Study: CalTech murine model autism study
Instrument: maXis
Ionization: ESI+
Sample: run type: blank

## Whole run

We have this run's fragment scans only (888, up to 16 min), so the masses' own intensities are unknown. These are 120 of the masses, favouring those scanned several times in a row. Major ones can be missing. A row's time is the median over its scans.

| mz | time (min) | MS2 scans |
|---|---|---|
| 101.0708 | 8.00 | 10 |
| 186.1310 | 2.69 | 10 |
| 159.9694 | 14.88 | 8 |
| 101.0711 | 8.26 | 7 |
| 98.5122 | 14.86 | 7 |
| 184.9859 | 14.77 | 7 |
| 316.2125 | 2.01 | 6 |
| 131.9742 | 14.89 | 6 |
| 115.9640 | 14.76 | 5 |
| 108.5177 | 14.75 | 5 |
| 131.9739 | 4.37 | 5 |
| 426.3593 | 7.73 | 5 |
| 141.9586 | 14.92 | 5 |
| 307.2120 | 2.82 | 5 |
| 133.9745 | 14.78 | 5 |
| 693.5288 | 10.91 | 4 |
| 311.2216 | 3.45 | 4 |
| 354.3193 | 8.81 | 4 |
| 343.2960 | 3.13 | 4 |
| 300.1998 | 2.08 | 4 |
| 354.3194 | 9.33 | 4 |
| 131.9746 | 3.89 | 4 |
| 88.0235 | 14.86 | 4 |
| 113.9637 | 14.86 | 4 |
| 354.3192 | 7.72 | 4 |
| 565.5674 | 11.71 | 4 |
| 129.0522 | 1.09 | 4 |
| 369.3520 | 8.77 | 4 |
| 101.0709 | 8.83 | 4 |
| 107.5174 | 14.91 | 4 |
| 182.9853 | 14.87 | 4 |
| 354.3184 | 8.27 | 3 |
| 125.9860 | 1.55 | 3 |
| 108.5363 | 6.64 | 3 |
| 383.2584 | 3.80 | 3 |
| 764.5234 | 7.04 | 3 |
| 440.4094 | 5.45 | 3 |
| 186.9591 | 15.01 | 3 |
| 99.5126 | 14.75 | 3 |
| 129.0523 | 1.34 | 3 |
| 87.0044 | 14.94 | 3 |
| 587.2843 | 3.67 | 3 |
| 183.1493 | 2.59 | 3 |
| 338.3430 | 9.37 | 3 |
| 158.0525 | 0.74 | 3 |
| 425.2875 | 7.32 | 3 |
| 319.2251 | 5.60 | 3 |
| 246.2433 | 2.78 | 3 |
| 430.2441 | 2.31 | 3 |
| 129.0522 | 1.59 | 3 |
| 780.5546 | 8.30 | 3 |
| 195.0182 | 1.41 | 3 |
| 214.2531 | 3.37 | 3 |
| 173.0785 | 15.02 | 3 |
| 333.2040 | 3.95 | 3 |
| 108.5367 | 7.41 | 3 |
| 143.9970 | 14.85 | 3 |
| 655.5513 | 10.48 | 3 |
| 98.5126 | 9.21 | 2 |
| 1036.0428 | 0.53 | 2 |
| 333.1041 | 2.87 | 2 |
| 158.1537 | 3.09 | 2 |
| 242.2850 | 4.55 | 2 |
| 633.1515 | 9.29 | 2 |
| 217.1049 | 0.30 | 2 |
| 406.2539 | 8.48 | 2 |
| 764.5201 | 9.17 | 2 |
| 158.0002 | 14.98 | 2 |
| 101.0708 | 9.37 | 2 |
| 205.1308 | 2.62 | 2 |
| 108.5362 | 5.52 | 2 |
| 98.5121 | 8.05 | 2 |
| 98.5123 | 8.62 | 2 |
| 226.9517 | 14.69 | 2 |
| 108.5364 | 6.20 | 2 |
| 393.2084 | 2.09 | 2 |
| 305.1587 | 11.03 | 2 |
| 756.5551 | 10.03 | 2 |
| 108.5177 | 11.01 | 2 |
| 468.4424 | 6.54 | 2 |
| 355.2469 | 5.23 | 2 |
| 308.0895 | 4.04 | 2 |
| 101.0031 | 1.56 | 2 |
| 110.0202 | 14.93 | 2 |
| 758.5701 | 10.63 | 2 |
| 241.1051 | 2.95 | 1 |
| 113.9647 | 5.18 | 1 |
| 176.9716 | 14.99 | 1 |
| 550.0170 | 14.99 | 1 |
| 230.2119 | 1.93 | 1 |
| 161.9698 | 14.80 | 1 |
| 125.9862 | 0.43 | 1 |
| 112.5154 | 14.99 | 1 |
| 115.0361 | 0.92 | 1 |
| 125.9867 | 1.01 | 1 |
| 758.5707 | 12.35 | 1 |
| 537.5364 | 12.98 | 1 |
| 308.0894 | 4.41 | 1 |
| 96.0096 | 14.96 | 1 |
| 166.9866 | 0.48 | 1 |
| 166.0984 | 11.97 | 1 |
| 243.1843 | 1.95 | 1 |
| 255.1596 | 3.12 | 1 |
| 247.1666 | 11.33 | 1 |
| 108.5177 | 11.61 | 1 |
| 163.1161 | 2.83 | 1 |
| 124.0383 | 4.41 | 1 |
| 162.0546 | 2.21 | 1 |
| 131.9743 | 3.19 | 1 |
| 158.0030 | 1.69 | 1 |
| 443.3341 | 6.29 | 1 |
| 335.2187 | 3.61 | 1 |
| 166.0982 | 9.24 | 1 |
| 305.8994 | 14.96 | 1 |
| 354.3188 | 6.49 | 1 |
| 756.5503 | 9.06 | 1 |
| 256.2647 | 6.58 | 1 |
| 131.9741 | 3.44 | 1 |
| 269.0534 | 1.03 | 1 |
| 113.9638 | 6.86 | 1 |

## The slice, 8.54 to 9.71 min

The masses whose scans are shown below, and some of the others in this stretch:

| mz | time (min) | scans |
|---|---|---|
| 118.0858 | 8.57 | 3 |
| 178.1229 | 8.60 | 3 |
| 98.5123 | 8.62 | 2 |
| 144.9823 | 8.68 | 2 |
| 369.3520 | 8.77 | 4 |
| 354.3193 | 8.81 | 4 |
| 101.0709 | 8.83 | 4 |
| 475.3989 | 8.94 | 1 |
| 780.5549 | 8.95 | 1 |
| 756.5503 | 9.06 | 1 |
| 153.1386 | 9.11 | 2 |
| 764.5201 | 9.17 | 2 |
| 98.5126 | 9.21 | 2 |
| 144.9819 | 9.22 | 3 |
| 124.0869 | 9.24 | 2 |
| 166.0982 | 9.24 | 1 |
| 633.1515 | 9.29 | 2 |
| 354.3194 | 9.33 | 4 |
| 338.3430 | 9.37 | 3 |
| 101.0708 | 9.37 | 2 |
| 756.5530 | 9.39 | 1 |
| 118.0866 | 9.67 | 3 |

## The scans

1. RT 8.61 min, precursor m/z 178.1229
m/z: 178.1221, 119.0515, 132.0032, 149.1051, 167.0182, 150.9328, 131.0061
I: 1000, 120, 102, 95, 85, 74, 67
Tentative composition C11H16NO+. A better scan would help confirm this.

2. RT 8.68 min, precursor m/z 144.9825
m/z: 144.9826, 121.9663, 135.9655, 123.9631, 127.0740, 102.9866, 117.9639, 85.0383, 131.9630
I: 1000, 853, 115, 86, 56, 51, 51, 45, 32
Likely inorganic or metal-containing ion.

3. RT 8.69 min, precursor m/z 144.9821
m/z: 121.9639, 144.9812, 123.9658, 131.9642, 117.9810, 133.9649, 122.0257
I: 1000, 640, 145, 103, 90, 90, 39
Likely inorganic or metal-containing ion.

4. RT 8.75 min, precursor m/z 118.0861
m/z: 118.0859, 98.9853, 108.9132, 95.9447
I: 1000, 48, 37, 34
Tentative composition C5H12NO2+.

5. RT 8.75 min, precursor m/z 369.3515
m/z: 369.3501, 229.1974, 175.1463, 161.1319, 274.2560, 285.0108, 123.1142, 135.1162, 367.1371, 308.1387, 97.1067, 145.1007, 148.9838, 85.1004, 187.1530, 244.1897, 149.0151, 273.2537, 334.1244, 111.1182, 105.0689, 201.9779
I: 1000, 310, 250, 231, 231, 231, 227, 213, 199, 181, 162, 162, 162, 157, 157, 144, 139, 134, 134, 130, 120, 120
Fragments with one fitting formula: 161.1319 C12H17+, 145.1007 C11H13+, 135.1162 C10H15+, 85.1004 C6H13+.

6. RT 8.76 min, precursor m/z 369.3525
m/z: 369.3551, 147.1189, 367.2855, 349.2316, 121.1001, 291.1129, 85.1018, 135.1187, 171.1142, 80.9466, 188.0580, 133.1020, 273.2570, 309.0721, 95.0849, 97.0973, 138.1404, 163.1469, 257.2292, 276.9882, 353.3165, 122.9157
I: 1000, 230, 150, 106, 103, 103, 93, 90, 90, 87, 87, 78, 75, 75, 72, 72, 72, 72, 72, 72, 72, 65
Fragments with one fitting formula: 133.1020 C10H13+, 85.1018 C6H13+.

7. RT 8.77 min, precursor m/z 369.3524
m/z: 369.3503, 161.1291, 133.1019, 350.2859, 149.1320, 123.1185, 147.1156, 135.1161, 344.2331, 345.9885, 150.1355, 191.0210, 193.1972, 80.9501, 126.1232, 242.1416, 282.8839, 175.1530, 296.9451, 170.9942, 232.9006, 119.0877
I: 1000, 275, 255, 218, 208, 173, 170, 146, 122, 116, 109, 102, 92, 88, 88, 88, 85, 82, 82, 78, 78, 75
Tentative composition C27H45+. This spectrum alone may not be enough to confirm it.

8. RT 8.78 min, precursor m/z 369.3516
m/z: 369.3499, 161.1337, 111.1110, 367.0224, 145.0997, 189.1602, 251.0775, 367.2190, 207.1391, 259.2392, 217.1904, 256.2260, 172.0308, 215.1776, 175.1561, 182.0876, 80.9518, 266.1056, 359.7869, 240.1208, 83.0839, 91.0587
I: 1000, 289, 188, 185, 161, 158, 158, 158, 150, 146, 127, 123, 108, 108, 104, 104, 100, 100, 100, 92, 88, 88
Tentative composition C27H45+.

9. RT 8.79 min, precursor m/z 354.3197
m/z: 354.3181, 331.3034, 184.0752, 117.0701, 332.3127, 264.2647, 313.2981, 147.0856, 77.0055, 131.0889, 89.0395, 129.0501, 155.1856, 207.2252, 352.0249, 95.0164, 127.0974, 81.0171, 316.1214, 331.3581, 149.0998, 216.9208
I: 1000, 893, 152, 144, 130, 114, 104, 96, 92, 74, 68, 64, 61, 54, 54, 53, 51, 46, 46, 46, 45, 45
Fragments with one fitting formula: 117.0701 C9H9+, 89.0395 C7H5+.

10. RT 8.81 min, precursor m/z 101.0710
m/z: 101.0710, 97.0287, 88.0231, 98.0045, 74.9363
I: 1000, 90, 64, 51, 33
Tentative composition C4H9N2O+.

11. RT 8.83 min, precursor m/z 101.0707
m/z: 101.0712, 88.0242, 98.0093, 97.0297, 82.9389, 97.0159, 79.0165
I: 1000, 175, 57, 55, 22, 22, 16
C4H9N2O+; most likely C4H8N2O as [M+H]+. No structure assigned.

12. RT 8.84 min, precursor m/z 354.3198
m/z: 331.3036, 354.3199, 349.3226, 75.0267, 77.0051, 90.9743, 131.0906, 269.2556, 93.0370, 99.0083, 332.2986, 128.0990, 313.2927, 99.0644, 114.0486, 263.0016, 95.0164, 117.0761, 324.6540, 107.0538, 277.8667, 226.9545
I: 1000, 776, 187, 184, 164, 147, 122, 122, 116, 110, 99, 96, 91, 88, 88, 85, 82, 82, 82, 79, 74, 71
Fragments with one fitting formula: 99.0083 C4H3O3+.

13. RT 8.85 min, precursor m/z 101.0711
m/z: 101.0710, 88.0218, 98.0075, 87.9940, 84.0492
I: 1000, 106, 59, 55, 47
Tentative composition C4H9N2O+. A better scan would help confirm this.

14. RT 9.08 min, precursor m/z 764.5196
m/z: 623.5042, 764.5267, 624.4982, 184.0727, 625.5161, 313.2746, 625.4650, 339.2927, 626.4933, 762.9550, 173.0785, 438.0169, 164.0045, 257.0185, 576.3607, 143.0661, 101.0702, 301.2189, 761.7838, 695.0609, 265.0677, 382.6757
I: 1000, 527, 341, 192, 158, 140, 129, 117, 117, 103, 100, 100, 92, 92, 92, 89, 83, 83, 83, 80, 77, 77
Tentative composition C43H75NO8P+.
Fragment ions: m/z 764.5267 C43H75NO8P+ (precursor) | m/z 625.5161 C41H69O4+ | m/z 623.5042 C41H67O4+ | m/z 576.3607 C29H55NO8P+ | m/z 313.2746 C19H37O3+ | m/z 257.0185 C10H10O6P+ | m/z 184.0727 C5H15NO4P+

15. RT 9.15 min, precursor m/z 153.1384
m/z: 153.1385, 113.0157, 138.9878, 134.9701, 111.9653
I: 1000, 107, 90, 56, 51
Tentative composition C9H17N2+. A better scan would help confirm this.

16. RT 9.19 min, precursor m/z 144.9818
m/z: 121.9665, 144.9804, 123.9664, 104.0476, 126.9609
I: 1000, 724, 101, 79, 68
Likely inorganic or metal-containing ion.

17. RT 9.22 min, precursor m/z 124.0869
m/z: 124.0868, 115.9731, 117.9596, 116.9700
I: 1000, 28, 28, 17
Tentative composition C6H10N3+.

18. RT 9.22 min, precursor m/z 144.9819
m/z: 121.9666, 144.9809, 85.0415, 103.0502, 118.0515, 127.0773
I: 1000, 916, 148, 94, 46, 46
Tentative composition C2H7ClO3P+. A better scan would help confirm this. Much of the strong signal is not assigned to this ion.

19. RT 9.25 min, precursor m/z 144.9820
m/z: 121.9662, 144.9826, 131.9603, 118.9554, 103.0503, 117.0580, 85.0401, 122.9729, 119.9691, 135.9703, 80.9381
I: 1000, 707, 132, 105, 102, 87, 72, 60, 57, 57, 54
Likely inorganic or metal-containing ion.

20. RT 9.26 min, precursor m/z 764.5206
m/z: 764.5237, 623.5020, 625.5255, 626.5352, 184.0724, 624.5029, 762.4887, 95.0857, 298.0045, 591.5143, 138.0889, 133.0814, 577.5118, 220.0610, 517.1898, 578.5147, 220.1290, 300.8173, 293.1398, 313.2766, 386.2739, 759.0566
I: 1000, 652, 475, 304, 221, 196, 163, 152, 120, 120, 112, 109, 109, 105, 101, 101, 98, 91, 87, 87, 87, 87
Tentative composition C43H75NO8P+.

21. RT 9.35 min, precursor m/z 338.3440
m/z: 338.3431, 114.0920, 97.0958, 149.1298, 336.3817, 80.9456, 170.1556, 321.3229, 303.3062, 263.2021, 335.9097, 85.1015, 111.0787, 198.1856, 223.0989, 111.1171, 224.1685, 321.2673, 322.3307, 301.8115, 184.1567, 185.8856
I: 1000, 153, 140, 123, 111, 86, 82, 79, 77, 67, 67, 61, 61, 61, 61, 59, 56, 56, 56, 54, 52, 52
Tentative composition C22H44NO+. A better scan would help confirm this.

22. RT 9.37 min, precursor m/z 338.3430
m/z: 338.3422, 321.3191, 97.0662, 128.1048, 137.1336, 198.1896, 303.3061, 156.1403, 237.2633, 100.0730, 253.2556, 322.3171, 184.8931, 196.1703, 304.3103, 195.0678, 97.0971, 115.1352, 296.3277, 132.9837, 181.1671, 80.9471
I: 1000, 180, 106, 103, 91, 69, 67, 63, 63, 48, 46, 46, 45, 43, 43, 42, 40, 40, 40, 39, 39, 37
Ion formula C22H44NO+; adduct and structure open. A better scan would help confirm this.

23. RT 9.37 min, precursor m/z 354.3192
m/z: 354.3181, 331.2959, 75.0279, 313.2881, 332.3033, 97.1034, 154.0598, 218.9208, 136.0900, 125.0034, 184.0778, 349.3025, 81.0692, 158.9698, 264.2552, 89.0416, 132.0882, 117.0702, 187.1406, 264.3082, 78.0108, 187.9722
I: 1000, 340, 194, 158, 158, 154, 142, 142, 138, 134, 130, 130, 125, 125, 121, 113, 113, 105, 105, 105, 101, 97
Fragments with one fitting formula: 117.0702 C9H9+.

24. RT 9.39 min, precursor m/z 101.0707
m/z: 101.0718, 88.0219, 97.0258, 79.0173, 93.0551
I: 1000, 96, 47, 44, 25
C4H9N2O+; most likely C4H8N2O as [M+H]+. No structure assigned.

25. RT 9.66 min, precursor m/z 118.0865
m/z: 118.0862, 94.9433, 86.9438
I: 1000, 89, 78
Tentative composition C5H12NO2+. A better scan would help confirm this.

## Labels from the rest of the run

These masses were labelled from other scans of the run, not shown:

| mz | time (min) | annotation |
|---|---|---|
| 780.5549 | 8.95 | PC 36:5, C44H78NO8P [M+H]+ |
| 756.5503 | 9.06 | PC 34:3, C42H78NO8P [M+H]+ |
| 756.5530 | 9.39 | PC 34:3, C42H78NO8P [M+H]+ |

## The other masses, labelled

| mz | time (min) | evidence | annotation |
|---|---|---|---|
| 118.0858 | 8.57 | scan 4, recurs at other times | tentatively C5H12NO2+ (perhaps background, or a peak's tail) |
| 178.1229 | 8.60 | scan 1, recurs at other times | tentatively C11H16NO+ (perhaps background, or a peak's tail) |
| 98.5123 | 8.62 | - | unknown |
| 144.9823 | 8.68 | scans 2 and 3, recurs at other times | probably an inorganic or metal-containing ion (perhaps background, or a peak's tail) |
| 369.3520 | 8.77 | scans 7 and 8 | tentatively C27H45+ |
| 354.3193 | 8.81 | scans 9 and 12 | unknown |
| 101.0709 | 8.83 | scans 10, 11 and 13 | probably C4H8N2O [M+H]+ |
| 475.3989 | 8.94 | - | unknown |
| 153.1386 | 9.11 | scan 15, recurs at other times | tentatively C9H17N2+ (perhaps background, or a peak's tail) |
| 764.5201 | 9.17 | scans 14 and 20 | tentatively C43H75NO8P+ |
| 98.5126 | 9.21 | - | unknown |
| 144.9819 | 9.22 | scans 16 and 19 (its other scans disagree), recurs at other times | probably an inorganic or metal-containing ion (perhaps background, or a peak's tail) |
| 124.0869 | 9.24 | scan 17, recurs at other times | tentatively C6H10N3+ (perhaps background, or a peak's tail) |
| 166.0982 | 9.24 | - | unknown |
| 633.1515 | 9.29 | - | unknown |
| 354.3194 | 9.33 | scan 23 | unknown |
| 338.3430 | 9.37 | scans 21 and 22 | tentatively C22H44NO+ |
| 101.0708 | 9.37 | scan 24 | probably C4H8N2O [M+H]+ |
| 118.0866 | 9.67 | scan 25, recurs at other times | tentatively C5H12NO2+ (perhaps background, or a peak's tail) |